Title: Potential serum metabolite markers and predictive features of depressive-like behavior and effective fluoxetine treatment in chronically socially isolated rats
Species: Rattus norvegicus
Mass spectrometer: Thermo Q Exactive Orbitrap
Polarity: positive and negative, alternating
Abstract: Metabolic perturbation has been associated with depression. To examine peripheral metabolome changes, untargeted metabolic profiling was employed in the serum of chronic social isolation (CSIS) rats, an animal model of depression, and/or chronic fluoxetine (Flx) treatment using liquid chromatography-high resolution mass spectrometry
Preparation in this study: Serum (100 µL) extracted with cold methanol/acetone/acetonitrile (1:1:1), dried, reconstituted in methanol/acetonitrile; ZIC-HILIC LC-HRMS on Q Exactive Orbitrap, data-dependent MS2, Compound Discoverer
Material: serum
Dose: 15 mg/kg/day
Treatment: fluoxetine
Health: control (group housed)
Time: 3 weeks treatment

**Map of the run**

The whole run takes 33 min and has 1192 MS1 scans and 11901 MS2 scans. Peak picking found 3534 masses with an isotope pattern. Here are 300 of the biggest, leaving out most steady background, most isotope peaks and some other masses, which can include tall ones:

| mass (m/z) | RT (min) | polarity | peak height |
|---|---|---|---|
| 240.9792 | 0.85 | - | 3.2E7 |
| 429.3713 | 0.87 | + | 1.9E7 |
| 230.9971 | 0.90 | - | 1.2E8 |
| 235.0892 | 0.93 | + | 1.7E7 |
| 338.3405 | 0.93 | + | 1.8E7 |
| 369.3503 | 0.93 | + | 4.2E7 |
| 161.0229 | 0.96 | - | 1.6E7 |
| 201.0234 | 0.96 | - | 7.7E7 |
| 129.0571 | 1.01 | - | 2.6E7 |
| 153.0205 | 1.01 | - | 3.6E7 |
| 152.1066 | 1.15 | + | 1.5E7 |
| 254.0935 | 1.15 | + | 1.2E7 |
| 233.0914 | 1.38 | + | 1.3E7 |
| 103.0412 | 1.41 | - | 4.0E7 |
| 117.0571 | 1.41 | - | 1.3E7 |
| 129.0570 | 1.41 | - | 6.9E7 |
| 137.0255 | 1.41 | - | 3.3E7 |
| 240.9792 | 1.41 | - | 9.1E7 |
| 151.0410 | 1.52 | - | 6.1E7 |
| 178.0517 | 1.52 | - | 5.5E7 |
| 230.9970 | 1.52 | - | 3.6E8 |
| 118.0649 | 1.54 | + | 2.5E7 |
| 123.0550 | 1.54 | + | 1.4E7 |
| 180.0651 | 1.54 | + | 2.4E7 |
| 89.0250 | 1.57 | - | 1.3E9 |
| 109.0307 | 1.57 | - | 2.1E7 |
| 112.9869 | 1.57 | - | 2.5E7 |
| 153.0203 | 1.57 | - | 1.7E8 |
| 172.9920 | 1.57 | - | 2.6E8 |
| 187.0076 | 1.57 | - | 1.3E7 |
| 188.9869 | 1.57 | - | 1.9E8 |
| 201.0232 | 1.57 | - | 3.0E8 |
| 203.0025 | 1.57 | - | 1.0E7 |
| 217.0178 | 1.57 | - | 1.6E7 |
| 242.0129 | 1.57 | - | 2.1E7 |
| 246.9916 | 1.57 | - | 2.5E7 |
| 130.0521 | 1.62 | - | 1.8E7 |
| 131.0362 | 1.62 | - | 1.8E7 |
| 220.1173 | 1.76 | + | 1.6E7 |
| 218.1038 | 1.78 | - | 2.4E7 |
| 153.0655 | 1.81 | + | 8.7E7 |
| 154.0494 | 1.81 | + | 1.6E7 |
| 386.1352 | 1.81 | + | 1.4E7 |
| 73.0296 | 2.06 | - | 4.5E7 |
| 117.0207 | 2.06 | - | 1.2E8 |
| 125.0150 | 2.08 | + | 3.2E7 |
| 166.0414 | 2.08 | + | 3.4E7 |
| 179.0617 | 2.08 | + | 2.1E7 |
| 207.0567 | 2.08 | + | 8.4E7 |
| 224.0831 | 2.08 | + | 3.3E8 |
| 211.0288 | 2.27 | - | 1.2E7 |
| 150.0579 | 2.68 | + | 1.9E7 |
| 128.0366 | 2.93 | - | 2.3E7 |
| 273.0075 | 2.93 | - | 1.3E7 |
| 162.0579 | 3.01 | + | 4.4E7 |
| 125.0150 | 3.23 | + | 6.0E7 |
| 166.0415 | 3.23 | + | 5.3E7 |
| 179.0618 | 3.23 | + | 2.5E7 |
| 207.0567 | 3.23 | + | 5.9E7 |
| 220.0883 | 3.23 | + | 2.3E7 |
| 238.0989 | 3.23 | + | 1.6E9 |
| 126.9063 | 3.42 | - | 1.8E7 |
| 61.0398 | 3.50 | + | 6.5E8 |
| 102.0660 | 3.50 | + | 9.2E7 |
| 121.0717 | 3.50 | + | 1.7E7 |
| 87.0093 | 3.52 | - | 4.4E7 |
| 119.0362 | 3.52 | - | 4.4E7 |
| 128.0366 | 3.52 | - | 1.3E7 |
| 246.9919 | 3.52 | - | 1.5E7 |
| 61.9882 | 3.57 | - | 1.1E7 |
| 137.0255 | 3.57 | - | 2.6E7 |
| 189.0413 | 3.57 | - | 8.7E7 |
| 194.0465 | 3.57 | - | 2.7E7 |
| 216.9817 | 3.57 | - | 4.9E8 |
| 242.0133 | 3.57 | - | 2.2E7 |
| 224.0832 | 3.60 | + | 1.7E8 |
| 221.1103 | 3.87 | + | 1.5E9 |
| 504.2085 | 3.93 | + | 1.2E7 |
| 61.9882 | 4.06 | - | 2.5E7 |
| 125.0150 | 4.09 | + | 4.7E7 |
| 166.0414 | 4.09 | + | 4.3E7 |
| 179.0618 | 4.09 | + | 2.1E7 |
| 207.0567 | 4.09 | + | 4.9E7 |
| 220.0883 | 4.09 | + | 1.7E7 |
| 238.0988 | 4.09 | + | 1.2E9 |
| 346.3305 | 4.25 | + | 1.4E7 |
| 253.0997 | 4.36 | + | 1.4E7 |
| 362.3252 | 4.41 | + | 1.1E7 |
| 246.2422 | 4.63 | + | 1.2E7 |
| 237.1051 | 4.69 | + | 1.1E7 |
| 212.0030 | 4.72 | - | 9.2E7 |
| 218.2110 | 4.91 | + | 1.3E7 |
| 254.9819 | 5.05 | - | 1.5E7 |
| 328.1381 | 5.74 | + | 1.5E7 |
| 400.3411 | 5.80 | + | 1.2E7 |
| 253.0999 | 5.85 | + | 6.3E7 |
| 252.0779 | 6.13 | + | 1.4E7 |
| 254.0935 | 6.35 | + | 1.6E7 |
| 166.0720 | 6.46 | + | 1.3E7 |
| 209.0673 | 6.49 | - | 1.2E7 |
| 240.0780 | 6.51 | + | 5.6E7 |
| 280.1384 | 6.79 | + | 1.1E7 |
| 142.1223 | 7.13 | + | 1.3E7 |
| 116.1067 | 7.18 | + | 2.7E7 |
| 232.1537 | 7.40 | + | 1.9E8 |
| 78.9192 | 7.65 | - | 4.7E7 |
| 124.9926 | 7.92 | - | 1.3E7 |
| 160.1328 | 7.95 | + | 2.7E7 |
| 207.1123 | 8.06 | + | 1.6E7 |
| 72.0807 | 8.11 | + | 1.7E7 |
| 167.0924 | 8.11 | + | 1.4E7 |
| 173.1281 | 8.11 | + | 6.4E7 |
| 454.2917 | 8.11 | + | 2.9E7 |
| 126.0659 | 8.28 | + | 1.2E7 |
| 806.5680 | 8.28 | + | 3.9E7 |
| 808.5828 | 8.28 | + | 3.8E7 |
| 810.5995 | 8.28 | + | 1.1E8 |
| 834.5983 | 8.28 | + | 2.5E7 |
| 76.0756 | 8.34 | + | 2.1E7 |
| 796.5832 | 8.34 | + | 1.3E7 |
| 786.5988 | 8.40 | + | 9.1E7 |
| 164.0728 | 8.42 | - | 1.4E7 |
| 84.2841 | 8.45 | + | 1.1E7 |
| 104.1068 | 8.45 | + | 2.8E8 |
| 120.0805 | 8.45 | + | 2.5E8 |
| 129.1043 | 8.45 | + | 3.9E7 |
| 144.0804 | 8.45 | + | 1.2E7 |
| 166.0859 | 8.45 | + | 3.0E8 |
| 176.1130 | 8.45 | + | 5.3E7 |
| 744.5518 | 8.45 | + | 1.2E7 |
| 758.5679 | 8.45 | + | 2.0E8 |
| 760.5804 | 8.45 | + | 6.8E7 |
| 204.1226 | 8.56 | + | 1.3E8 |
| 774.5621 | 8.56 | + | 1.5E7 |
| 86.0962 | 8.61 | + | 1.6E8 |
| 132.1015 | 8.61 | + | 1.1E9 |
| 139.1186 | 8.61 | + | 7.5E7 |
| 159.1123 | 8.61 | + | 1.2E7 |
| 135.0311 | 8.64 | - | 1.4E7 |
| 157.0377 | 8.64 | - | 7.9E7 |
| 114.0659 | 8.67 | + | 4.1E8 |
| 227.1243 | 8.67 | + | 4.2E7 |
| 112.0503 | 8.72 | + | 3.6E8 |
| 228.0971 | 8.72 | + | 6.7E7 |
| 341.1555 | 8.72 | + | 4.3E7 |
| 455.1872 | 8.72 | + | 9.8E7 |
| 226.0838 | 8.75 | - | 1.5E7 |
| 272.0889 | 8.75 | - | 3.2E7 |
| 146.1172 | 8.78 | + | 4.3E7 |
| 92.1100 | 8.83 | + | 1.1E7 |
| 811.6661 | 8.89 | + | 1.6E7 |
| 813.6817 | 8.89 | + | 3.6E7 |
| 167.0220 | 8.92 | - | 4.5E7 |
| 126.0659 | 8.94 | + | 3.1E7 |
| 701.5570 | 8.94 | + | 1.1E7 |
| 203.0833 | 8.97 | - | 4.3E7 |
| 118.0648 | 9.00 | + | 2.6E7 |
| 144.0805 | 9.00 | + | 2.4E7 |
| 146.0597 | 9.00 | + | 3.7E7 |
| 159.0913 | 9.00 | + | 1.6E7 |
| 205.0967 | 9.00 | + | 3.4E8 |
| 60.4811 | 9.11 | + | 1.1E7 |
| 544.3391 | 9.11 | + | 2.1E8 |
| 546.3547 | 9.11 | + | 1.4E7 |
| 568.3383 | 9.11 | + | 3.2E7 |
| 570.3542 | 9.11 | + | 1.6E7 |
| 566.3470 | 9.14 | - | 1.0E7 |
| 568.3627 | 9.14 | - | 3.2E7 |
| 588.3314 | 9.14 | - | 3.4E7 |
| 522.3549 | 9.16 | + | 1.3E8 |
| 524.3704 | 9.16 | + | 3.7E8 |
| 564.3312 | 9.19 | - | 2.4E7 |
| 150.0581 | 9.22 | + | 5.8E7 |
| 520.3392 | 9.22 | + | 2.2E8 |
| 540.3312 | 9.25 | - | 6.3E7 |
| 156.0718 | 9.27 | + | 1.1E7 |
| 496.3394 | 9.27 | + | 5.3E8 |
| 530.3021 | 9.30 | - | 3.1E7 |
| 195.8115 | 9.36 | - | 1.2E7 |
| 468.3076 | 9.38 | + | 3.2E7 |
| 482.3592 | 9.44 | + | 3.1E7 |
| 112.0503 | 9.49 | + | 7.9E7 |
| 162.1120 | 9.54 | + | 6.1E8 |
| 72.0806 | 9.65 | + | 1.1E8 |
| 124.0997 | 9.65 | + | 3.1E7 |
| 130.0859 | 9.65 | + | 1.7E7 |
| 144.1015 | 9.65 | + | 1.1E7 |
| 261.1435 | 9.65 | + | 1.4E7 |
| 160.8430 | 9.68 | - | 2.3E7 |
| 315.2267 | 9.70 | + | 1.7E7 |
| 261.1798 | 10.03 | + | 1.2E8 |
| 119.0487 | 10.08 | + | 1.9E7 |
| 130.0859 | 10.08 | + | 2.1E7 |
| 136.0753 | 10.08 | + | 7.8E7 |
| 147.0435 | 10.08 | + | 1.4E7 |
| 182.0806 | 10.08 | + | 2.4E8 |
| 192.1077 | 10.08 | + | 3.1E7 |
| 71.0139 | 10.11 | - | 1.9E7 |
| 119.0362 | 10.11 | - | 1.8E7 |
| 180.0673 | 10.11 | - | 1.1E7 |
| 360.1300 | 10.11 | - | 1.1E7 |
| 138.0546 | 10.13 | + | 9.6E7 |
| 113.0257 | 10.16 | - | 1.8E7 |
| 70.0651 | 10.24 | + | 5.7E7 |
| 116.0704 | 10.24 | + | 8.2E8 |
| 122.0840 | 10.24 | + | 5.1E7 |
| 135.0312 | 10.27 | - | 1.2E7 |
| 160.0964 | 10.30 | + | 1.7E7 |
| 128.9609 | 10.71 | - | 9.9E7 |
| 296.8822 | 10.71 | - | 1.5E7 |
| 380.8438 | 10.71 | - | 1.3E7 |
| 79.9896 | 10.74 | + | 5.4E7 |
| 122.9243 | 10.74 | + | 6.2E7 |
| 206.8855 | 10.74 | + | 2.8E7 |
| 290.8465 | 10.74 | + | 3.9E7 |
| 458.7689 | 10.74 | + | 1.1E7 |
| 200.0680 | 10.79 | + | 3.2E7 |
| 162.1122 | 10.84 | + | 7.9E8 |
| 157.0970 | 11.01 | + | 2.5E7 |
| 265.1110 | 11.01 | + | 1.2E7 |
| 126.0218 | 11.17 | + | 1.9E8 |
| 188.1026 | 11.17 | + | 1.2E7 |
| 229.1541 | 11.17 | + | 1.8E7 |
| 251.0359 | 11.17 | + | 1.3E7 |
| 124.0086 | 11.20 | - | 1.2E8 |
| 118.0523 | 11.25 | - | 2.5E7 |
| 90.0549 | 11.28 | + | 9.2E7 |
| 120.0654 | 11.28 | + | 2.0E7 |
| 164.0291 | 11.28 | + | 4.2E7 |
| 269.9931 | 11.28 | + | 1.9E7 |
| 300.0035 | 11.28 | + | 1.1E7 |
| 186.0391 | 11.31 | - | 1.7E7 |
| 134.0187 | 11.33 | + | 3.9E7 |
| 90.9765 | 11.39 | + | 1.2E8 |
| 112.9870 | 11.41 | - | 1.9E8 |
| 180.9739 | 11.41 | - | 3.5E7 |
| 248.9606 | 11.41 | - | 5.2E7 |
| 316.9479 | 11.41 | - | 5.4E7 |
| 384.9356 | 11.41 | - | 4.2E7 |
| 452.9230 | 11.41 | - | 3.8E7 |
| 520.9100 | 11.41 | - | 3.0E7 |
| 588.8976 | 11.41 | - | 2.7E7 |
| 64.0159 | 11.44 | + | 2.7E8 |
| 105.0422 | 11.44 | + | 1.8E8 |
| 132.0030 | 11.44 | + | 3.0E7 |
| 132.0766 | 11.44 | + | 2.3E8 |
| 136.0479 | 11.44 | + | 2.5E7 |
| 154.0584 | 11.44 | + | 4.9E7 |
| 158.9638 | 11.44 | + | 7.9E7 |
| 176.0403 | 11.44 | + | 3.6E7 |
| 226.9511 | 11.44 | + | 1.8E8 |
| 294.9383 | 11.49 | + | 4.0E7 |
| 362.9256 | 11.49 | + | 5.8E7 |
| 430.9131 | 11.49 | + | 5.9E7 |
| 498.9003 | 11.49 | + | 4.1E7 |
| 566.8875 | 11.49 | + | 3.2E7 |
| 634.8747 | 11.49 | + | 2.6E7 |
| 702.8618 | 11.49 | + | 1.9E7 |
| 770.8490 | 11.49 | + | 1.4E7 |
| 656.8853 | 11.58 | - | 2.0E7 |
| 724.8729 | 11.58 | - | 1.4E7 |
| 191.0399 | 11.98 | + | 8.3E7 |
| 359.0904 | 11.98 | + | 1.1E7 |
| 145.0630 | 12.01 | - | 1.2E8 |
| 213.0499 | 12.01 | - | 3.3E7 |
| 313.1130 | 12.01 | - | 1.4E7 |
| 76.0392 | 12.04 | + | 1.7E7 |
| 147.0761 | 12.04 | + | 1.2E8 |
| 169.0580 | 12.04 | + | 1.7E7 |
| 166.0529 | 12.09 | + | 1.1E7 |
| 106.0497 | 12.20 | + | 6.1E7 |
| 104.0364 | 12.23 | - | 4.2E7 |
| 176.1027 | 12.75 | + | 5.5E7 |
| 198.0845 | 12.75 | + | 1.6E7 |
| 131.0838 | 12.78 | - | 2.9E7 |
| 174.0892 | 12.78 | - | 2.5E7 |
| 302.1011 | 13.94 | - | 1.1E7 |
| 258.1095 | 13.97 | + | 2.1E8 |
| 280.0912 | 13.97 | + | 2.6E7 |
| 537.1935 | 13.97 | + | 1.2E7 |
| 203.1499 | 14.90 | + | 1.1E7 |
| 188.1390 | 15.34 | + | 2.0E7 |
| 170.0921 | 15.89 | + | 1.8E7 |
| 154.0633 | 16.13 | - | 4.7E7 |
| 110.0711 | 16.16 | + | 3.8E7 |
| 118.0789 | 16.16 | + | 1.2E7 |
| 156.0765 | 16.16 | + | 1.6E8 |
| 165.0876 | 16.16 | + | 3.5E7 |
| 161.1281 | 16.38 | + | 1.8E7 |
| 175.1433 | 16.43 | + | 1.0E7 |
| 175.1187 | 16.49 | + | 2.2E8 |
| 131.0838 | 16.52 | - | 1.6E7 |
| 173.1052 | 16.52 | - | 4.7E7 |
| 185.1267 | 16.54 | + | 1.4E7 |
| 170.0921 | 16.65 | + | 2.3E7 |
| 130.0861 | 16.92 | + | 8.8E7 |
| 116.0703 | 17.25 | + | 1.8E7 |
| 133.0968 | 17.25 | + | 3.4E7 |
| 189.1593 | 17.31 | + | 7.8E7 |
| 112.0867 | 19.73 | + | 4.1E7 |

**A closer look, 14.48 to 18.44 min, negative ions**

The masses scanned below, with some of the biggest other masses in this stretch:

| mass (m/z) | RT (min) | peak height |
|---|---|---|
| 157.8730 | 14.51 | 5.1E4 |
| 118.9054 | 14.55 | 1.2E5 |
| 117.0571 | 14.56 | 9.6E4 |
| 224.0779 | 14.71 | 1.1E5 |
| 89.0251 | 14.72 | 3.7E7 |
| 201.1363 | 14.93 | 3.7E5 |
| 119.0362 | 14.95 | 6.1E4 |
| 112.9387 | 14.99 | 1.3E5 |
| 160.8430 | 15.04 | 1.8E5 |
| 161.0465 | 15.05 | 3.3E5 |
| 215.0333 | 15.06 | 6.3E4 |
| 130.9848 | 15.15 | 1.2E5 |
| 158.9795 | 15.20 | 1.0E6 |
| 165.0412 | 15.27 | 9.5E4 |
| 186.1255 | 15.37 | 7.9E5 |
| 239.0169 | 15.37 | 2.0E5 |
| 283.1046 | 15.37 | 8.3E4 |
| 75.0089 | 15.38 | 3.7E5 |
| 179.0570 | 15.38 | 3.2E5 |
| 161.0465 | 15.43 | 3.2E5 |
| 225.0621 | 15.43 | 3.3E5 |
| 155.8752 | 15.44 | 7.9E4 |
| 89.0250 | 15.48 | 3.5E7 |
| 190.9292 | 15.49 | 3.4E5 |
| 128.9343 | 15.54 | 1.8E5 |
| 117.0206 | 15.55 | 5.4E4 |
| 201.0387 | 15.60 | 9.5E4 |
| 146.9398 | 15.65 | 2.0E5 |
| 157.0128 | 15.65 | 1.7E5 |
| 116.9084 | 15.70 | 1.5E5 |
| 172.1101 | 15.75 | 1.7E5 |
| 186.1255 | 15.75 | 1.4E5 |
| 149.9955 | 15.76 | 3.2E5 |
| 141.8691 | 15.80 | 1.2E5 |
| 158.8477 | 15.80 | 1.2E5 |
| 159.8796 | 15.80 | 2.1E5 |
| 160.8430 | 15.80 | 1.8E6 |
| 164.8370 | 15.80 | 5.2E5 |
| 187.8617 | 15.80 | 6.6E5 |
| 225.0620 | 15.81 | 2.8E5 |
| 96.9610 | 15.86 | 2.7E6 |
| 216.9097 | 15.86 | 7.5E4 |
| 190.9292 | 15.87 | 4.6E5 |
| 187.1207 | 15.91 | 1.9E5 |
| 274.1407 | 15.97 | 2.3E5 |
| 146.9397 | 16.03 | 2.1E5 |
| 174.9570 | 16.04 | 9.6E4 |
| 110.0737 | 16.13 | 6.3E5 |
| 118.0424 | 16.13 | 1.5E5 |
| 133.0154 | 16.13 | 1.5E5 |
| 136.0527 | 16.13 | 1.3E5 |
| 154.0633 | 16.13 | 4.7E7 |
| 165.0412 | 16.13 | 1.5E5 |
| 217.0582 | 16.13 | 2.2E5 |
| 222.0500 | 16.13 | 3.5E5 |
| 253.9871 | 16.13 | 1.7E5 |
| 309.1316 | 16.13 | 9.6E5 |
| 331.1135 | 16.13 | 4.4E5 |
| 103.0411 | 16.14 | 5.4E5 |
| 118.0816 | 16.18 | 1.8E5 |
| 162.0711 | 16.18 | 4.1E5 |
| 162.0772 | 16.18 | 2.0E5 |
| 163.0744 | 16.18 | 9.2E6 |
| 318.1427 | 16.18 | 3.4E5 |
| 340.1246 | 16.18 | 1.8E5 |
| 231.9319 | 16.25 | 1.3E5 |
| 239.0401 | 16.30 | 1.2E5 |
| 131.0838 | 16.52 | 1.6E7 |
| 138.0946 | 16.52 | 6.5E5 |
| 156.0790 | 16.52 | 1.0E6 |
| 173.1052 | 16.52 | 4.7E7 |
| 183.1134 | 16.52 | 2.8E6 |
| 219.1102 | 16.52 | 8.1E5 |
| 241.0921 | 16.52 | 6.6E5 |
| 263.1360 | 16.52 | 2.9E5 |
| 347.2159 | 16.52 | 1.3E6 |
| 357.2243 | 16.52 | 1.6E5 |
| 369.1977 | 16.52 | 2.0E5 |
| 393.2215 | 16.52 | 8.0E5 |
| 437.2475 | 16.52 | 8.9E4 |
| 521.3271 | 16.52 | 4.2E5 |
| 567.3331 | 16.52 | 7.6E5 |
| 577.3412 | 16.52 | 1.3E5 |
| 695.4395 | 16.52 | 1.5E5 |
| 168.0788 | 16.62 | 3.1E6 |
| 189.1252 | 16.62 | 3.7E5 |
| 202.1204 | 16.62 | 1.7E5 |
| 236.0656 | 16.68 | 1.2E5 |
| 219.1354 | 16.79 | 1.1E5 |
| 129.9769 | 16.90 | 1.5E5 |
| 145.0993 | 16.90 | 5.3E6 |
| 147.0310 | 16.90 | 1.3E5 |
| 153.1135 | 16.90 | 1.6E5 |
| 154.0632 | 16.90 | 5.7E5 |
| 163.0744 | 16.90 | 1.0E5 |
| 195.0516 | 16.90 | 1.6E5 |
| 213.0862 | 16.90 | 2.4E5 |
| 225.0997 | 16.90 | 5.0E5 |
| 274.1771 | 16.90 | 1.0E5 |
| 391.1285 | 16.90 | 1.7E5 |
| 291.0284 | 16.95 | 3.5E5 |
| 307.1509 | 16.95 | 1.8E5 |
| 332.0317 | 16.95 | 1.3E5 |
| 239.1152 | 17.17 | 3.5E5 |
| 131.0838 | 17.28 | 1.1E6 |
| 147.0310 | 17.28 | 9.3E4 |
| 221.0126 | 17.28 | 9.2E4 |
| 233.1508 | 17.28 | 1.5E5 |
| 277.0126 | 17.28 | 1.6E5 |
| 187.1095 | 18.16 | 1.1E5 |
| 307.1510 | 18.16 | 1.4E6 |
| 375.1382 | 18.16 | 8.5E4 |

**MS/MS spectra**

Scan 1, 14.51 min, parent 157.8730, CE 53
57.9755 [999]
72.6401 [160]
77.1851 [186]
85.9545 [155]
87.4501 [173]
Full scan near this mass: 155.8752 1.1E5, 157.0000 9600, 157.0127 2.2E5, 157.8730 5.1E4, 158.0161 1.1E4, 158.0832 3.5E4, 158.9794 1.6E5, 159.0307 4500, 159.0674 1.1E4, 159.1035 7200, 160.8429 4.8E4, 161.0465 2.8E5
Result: Likely inorganic or metal-containing ion. This scan alone may not settle the call.

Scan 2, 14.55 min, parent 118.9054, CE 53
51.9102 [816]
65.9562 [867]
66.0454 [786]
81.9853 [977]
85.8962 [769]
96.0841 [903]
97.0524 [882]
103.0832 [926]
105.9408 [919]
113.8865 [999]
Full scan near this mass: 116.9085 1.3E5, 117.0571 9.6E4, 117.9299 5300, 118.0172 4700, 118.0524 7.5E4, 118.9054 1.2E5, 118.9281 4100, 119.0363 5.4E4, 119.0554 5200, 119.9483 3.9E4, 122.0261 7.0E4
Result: Likely inorganic or metal-containing ion.

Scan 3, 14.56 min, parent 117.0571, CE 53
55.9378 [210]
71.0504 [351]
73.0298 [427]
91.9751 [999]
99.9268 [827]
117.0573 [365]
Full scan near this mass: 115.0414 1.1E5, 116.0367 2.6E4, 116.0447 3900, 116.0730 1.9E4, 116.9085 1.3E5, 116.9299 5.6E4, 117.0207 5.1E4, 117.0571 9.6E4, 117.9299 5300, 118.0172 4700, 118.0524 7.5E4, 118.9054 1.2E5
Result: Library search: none. Formula: undetermined. The spectrum may be mixed.

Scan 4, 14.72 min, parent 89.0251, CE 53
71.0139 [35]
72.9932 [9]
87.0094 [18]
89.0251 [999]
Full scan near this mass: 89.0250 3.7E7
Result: C3H5O3-; most likely C3H6O3 as [M-H]-. No structure assigned.
Peak formulas, by exact mass: 89.0251: C3H5O3- precursor | 72.9932: C2HO3- loss of CH4 | 71.0139: C3H3O2- loss of H2O
Structure candidates for C3H6O3 [M-H]-, most likely first: Lactic acid, CC(O)C(=O)O 0.17 | 1,1-dihydroxypropan-2-one, CC(=O)C(O)O 0.08 | Dihydroxyacetone, O=C(CO)CO 0.06 | prop-2-ene-1,1,2-triol, C=C(O)C(O)O 0.05 | 3,3-dihydroxypropanal, O=CCC(O)O 0.04 | something else 0.60

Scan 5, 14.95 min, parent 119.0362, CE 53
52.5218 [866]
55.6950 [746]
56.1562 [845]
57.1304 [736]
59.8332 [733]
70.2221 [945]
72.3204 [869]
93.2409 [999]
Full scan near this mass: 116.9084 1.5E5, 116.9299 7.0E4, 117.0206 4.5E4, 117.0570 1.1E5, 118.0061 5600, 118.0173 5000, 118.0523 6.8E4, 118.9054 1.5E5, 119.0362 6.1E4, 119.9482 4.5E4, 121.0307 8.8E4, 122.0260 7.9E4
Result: Best ion formula, uncertain: C5H3N4-. Another ion of the same compound would help confirm this. Much of the strong signal is not assigned to this ion. The spectrum may be mixed.

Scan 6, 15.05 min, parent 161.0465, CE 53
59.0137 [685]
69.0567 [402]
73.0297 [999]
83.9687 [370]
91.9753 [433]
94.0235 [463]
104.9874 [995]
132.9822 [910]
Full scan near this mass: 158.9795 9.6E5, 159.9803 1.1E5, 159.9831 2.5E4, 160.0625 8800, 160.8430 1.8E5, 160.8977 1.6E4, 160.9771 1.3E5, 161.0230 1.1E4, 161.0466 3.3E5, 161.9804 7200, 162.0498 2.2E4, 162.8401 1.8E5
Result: Best ion formula, uncertain: C7H5N4O-. Another ion of the same compound would help confirm this. Much of the strong signal is not assigned to this ion. The spectrum may be mixed.

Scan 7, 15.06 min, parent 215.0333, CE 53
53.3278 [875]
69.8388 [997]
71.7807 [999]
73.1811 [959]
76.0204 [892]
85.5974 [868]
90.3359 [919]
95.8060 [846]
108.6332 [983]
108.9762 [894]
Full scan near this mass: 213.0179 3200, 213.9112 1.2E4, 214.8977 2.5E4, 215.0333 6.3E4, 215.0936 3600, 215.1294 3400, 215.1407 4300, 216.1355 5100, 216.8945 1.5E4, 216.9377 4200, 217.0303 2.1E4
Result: Best ion formula, uncertain: C7H8ClN4O2-. Another ion of the same compound would help confirm this. Much of the strong signal is not assigned to this ion.

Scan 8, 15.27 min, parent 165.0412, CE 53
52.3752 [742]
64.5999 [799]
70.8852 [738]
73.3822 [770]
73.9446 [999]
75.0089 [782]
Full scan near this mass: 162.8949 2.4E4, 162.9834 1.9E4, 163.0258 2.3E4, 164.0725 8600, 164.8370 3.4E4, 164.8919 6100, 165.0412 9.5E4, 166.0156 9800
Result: Best ion formula, uncertain: C6H5N4O2-. Much of the strong signal is not assigned to this ion.

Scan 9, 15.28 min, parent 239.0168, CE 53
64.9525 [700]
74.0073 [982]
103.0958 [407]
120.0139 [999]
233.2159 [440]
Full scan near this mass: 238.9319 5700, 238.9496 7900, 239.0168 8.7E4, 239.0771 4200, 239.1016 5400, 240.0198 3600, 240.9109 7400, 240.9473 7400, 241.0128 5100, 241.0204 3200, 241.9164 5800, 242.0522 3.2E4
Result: Composition C6H11N2O4S2-; not identified further. This scan alone may not settle the call.

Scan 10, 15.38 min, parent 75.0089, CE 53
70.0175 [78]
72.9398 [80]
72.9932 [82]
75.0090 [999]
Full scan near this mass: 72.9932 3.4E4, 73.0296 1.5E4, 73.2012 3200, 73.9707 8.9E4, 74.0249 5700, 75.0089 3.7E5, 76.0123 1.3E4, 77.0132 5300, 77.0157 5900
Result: Best ion formula, uncertain: C2H3O3-.

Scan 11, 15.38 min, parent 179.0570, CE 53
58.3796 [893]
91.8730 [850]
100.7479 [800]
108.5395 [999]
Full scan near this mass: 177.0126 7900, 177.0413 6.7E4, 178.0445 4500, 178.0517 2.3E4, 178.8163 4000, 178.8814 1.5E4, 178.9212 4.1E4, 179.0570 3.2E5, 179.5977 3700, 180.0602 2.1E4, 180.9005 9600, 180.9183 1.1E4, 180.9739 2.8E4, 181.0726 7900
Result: Best ion formula, uncertain: C7H7N4O2-. This scan alone may not settle the call. Much of the strong signal is not assigned to this ion.

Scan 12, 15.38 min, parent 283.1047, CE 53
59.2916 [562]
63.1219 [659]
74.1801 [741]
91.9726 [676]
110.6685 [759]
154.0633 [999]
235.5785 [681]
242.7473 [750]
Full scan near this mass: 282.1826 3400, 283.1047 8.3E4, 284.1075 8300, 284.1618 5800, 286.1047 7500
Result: Composition C11H15N4O5-; not identified further. This scan alone may not settle the call. Much of the strong signal is not assigned to this ion.

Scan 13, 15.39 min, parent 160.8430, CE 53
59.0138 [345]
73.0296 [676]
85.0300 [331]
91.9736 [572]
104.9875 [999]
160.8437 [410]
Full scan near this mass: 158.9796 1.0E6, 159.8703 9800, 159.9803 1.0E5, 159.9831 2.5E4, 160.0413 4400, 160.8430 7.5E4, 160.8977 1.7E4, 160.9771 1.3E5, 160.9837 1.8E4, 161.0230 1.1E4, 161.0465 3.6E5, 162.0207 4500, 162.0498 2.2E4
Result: Likely inorganic or metal-containing ion. This scan alone may not settle the call. The spectrum may be mixed.

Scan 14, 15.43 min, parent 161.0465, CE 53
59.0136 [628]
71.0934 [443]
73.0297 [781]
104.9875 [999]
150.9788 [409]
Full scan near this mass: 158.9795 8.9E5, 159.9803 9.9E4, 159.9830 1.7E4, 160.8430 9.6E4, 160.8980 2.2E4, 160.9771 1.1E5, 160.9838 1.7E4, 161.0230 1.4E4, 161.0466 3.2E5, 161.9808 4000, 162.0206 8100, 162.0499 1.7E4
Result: Best ion formula, uncertain: C7H5N4O-. Another ion of the same compound would help confirm this. Much of the strong signal is not assigned to this ion.

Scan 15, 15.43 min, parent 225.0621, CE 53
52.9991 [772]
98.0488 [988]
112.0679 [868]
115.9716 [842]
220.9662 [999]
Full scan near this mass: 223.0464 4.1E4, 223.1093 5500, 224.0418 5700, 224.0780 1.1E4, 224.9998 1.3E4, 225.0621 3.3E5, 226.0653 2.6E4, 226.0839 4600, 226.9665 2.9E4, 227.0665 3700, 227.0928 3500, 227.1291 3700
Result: Best ion formula, uncertain: C8H9N4O4-. Another ion of the same compound would help confirm this. Much of the strong signal is not assigned to this ion.

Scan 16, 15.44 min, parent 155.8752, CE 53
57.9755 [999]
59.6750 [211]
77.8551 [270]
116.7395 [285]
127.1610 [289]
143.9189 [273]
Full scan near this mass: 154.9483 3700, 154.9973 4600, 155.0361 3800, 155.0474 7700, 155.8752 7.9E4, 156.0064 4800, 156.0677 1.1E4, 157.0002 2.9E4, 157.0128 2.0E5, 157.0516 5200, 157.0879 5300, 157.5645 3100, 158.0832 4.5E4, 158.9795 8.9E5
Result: Likely inorganic or metal-containing ion. This scan alone may not settle the call.

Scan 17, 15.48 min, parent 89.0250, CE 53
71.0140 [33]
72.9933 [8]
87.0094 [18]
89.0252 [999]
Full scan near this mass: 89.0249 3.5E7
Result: C3H5O3-; most likely C3H6O3 as [M-H]-. No structure assigned.
Peak formulas, by exact mass: 89.0252: C3H5O3- precursor | 72.9933: C2HO3- loss of CH4 | 71.0140: C3H3O2- loss of H2O
Structure candidates for C3H6O3 [M-H]-, most likely first: Lactic acid, CC(O)C(=O)O 0.17 | 1,1-dihydroxypropan-2-one, CC(=O)C(O)O 0.08 | Dihydroxyacetone, O=C(CO)CO 0.06 | prop-2-ene-1,1,2-triol, C=C(O)C(O)O 0.05 | 3,3-dihydroxypropanal, O=CCC(O)O 0.04 | something else 0.60

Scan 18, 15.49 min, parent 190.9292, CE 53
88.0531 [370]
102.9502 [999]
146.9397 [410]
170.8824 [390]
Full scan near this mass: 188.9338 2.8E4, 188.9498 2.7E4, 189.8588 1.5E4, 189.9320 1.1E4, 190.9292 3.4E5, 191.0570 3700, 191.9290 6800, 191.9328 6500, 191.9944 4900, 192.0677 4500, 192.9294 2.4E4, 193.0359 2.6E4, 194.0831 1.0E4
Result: Likely inorganic or metal-containing ion.

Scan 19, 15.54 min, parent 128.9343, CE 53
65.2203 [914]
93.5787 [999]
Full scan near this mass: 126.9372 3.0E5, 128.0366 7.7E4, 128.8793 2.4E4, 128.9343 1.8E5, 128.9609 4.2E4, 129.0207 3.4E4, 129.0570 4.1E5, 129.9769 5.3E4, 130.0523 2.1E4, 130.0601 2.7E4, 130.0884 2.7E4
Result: Likely inorganic or metal-containing ion. This scan alone may not settle the call. The spectrum may be mixed.

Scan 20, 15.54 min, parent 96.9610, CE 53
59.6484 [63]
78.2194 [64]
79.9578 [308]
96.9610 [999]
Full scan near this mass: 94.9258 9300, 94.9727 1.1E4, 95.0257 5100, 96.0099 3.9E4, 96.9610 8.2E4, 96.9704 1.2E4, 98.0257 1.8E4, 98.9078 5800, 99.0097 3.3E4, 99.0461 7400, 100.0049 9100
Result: Likely inorganic or metal-containing ion. This scan alone may not settle the call.

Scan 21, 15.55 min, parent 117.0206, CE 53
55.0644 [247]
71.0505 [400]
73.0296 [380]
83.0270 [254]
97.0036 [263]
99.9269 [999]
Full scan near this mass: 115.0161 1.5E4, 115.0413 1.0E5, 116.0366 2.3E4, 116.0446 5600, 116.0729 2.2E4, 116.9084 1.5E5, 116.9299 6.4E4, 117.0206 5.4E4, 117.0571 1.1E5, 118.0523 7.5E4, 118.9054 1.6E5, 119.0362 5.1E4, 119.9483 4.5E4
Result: Best ion formula, uncertain: C5HN4-. Another ion of the same compound would help confirm this. Much of the strong signal is not assigned to this ion. The spectrum may be mixed.

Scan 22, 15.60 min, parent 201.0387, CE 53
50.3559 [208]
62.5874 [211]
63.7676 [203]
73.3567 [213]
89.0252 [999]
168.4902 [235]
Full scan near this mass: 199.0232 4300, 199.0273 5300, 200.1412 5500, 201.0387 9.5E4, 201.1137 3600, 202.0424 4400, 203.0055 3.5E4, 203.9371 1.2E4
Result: Best ion formula, uncertain: C7H6N4NaO2-. Another ion of the same compound would help confirm this. Much of the strong signal is not assigned to this ion.

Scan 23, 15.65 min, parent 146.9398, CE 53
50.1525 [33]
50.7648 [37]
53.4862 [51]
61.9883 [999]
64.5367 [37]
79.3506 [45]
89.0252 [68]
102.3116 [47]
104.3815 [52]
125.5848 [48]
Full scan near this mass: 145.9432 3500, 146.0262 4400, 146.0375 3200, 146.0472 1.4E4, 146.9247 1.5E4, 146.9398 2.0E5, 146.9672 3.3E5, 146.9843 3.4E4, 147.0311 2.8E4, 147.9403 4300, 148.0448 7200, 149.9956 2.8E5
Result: Likely inorganic or metal-containing ion. This scan alone may not settle the call. The spectrum may be mixed.

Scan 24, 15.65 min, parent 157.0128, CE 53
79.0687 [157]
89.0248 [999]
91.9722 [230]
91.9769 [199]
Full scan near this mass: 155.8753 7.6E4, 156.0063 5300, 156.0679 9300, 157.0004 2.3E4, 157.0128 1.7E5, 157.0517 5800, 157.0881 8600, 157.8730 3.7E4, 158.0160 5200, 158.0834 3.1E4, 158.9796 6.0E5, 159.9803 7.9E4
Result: Best ion formula, uncertain: C5H2N4NaO-. Another ion of the same compound would help confirm this. Much of the strong signal is not assigned to this ion.

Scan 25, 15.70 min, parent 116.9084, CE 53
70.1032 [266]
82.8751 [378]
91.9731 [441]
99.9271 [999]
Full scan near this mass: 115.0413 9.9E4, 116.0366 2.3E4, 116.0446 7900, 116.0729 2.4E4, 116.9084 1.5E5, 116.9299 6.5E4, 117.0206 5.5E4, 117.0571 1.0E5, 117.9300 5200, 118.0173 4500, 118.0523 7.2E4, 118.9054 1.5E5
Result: Likely inorganic or metal-containing ion. The spectrum may be mixed.

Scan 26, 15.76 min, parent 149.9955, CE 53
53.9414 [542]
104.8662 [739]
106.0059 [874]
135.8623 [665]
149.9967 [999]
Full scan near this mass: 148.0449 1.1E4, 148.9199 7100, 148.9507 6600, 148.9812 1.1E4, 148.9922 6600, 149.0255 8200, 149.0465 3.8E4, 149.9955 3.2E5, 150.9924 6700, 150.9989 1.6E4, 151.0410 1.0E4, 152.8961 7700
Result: Likely inorganic or metal-containing ion.

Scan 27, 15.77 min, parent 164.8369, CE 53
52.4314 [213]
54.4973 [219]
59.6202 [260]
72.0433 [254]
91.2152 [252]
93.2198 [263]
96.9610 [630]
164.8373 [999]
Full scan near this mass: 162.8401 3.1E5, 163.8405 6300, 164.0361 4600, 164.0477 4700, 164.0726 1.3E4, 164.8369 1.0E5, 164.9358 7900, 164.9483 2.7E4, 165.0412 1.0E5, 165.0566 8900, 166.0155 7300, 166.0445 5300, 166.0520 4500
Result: Likely inorganic or metal-containing ion. This scan alone may not settle the call. The spectrum may be mixed.

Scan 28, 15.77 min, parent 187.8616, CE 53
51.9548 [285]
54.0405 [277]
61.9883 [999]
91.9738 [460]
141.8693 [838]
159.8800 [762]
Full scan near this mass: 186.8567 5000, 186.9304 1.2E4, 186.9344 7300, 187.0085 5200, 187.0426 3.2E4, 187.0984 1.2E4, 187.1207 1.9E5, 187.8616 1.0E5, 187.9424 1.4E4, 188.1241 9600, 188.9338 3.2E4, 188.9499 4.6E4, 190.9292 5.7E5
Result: Likely inorganic or metal-containing ion. This scan alone may not settle the call.

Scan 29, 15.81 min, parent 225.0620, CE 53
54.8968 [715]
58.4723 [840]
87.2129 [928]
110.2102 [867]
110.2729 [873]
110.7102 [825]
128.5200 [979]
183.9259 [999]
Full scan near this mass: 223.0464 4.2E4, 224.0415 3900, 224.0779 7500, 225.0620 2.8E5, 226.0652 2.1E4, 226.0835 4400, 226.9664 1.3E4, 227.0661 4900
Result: Best ion formula, uncertain: C8H9N4O4-. Another ion of the same compound would help confirm this. Much of the strong signal is not assigned to this ion.

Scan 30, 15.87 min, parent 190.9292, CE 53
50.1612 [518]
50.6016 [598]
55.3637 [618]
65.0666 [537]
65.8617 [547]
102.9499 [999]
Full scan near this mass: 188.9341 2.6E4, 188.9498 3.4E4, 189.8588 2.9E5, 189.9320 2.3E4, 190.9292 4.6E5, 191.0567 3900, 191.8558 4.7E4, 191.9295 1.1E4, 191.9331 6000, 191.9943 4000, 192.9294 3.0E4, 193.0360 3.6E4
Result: Likely inorganic or metal-containing ion. This scan alone may not settle the call.

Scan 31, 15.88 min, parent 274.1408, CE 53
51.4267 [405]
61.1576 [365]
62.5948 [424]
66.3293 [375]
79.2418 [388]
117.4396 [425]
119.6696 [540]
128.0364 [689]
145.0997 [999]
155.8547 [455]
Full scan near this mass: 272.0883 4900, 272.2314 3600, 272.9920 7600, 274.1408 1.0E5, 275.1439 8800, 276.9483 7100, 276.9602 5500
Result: Best ion formula, uncertain: C11H20N3O5-. This scan alone may not settle the call. Much of the strong signal is not assigned to this ion.

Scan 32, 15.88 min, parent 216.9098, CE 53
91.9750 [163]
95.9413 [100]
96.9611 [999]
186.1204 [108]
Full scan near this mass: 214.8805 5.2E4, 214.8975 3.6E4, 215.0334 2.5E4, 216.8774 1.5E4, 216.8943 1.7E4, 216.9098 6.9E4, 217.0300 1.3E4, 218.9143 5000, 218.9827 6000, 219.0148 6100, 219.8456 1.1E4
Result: Likely inorganic or metal-containing ion.

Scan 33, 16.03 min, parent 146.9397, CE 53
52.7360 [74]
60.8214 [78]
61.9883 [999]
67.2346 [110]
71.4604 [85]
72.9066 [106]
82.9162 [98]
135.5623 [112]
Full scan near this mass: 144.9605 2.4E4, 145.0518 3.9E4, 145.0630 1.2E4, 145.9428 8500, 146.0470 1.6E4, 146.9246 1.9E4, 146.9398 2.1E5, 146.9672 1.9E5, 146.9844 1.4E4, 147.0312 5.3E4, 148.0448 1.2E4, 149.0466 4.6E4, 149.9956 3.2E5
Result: Likely inorganic or metal-containing ion. This scan alone may not settle the call. The spectrum may be mixed.

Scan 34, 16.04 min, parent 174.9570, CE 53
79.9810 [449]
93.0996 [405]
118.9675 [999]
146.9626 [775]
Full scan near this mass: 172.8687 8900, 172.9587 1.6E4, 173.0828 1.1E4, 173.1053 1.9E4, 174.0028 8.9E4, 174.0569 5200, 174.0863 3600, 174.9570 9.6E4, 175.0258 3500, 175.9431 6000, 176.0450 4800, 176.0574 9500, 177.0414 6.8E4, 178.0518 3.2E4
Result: Likely inorganic or metal-containing ion.

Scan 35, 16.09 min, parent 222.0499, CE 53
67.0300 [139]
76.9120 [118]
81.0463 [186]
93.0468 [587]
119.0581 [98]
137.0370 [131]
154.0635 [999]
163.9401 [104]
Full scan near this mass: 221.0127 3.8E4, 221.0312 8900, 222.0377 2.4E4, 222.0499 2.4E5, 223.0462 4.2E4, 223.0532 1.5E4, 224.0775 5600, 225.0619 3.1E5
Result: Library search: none. Formula: undetermined.

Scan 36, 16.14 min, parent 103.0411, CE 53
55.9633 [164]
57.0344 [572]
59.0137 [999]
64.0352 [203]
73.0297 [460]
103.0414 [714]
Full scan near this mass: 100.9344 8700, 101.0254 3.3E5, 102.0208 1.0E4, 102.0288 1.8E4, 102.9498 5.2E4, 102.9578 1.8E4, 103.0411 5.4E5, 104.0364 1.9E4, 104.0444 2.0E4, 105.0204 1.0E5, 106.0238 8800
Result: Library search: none. Formula: undetermined.

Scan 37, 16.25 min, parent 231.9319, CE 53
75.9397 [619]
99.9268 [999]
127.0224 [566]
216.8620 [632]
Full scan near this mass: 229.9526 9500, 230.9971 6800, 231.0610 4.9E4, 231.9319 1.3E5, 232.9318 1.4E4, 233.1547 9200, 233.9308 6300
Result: Likely inorganic or metal-containing ion.

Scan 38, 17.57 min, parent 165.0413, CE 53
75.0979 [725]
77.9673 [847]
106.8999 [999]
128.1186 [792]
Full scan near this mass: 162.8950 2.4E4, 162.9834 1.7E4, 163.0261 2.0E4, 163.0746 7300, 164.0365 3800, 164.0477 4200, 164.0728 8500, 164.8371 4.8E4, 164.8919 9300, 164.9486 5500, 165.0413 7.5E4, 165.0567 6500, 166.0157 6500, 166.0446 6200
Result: Best ion formula, uncertain: C6H5N4O2-. Much of the strong signal is not assigned to this ion.

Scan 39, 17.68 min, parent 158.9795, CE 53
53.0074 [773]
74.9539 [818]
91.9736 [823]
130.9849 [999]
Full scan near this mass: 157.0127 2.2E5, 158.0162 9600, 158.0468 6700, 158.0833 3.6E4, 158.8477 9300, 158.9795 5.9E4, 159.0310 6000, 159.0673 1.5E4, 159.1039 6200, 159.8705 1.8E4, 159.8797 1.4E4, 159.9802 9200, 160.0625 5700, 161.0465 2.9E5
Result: Likely inorganic or metal-containing ion.

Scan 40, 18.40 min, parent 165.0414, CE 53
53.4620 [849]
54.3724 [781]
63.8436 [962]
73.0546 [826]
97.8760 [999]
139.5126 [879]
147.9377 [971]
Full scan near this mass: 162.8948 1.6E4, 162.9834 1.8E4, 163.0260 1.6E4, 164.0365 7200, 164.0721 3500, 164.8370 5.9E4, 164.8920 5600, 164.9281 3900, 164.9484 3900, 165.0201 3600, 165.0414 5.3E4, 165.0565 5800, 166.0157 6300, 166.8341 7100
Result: Best ion formula, uncertain: C6H5N4O2-. Much of the strong signal is not assigned to this ion. The spectrum may be mixed.

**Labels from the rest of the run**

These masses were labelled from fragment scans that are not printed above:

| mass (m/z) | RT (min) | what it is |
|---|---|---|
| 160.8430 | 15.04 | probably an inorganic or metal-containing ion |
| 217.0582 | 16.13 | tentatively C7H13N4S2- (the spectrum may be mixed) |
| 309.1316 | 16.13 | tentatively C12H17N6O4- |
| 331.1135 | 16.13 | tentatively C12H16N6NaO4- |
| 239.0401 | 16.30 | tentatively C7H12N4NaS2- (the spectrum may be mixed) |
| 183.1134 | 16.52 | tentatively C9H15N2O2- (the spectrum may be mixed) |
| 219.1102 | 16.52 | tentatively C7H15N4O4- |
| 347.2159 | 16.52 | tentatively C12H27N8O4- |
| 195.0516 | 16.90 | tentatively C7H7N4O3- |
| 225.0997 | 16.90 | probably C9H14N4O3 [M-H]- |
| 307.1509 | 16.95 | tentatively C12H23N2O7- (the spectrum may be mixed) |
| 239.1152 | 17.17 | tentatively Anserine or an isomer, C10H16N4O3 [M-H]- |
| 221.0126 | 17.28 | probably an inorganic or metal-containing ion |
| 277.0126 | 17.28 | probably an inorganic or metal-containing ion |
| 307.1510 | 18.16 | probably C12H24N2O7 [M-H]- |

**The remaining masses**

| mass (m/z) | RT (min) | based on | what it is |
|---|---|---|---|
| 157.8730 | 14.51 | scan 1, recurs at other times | probably an inorganic or metal-containing ion (perhaps background, or a peak's tail) |
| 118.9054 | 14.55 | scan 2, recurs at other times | probably an inorganic or metal-containing ion (perhaps background, or a peak's tail) |
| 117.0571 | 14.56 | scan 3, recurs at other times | unassigned (perhaps background, or a peak's tail) |
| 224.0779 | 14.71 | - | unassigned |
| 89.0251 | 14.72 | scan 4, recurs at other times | probably C3H6O3 [M-H]- (perhaps background, or a peak's tail) |
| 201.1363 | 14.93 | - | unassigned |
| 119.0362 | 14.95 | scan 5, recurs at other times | tentatively C5H3N4- (the spectrum may be mixed) (perhaps background, or a peak's tail) |
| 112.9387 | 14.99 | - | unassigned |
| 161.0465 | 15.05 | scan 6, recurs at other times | tentatively C7H5N4O- (the spectrum may be mixed) (perhaps background, or a peak's tail) |
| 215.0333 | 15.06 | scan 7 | tentatively C7H8ClN4O2- (the spectrum may be mixed) |
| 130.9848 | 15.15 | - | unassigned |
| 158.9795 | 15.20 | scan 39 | probably an inorganic or metal-containing ion |
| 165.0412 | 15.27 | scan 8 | tentatively C6H5N4O2- (the spectrum may be mixed) |
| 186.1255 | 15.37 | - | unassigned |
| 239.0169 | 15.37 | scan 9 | probably C6H11N2O4S2- |
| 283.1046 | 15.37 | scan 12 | probably C11H15N4O5- (the spectrum may be mixed) |
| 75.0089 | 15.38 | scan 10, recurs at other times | tentatively C2H3O3- (perhaps background, or a peak's tail) |
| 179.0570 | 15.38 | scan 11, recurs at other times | tentatively C7H7N4O2- (the spectrum may be mixed) (perhaps background, or a peak's tail) |
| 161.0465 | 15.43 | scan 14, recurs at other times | tentatively C7H5N4O- (the spectrum may be mixed) (perhaps background, or a peak's tail) |
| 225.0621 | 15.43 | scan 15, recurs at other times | tentatively C8H9N4O4- (the spectrum may be mixed) (perhaps background, or a peak's tail) |
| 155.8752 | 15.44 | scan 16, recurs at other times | probably an inorganic or metal-containing ion (perhaps background, or a peak's tail) |
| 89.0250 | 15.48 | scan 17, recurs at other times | probably C3H6O3 [M-H]- (perhaps background, or a peak's tail) |
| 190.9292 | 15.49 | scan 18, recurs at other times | probably an inorganic or metal-containing ion (perhaps background, or a peak's tail) |
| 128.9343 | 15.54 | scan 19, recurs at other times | probably an inorganic or metal-containing ion (perhaps background, or a peak's tail) |
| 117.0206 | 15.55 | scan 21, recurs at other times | tentatively C5HN4- (the spectrum may be mixed) (perhaps background, or a peak's tail) |
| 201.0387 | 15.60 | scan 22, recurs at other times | tentatively C7H6N4NaO2- (the spectrum may be mixed) (perhaps background, or a peak's tail) |
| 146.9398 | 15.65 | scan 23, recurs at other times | probably an inorganic or metal-containing ion (perhaps background, or a peak's tail) |
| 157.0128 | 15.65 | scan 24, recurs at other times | tentatively C5H2N4NaO- (the spectrum may be mixed) (perhaps background, or a peak's tail) |
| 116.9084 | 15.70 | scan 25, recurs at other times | probably an inorganic or metal-containing ion (perhaps background, or a peak's tail) |
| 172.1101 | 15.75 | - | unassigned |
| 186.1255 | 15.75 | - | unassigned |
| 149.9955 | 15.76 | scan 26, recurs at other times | probably an inorganic or metal-containing ion (perhaps background, or a peak's tail) |
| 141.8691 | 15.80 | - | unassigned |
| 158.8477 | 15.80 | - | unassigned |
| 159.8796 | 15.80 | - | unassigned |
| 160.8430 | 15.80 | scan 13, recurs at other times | probably an inorganic or metal-containing ion (perhaps background, or a peak's tail) |
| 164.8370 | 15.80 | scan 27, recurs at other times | probably an inorganic or metal-containing ion (perhaps background, or a peak's tail) |
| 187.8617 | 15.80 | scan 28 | probably an inorganic or metal-containing ion |
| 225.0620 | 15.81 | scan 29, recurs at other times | tentatively C8H9N4O4- (the spectrum may be mixed) (perhaps background, or a peak's tail) |
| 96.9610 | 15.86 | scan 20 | probably an inorganic or metal-containing ion |
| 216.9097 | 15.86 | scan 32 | probably an inorganic or metal-containing ion |
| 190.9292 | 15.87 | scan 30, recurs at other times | probably an inorganic or metal-containing ion (perhaps background, or a peak's tail) |
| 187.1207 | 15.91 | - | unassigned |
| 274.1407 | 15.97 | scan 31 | tentatively C11H20N3O5- (the spectrum may be mixed) |
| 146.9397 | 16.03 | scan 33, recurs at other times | probably an inorganic or metal-containing ion (perhaps background, or a peak's tail) |
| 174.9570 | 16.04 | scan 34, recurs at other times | probably an inorganic or metal-containing ion (perhaps background, or a peak's tail) |
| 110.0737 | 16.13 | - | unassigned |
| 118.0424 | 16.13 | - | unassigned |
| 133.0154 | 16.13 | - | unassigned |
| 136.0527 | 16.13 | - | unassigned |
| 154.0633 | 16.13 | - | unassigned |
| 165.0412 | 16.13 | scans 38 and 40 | tentatively C6H5N4O2- (the spectrum may be mixed) |
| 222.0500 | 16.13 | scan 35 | unassigned |
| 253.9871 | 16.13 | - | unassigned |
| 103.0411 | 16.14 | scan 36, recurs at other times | unassigned (perhaps background, or a peak's tail) |
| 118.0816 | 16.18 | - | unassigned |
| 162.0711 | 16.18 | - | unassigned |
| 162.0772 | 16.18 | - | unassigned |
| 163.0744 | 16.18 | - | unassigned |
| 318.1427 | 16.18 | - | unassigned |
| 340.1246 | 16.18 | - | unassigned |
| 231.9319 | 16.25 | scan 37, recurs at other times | probably an inorganic or metal-containing ion (perhaps background, or a peak's tail) |
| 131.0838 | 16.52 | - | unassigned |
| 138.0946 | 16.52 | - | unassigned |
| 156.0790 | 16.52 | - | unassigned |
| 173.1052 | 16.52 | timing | probably [M-H]- of the molecule that gives 219.1102 (tentatively C6H14N4O2) |
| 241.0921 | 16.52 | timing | probably [M-H+HCOONa]- of the molecule that gives 219.1102 (tentatively C6H14N4O2) |
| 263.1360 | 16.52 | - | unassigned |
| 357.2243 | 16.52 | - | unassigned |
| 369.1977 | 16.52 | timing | probably [M+Na-2H]- of the molecule that gives 347.2159 (tentatively C12H28N8O4) |
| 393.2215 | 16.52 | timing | probably [M+HCOO]- of the molecule that gives 347.2159 (tentatively C12H28N8O4) |
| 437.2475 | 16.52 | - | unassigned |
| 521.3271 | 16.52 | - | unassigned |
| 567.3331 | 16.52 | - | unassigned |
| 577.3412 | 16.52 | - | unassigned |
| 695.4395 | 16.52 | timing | probably [2M-H]- of the molecule that gives 347.2159 (tentatively C12H28N8O4) |
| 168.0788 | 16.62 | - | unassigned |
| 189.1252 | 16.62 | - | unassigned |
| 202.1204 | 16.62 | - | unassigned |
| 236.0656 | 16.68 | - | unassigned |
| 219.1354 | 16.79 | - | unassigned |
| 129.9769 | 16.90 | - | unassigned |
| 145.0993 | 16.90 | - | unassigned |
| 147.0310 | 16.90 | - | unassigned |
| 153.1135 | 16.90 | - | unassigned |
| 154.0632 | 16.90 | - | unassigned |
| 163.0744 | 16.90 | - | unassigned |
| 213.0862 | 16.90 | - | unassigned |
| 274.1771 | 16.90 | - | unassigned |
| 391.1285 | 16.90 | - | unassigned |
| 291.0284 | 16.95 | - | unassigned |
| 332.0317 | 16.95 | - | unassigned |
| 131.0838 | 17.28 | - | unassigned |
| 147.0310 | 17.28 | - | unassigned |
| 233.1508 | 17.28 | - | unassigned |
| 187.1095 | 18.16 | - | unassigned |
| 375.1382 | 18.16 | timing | probably [M-H+HCOONa]- of the molecule that gives 307.1510 (C12H24N2O7) |

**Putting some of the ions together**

- At 16.52 min, 4 masses probably come from one molecule, C12H28N8O4: 347.2159 [M-H]-, 393.2215 [M+HCOO]-, 369.1977 [M+Na-2H]- and 695.4395 [2M-H]-.
- At 16.52 min, 3 masses probably come from one molecule, C6H14N4O2: 219.1102 [M+HCOO]-, 173.1052 [M-H]- and 241.0921 [M-H+HCOONa]-.
- At 18.16 min, 2 masses probably come from one molecule, C12H24N2O7: 307.1510 [M-H]- and 375.1382 [M-H+HCOONa]-.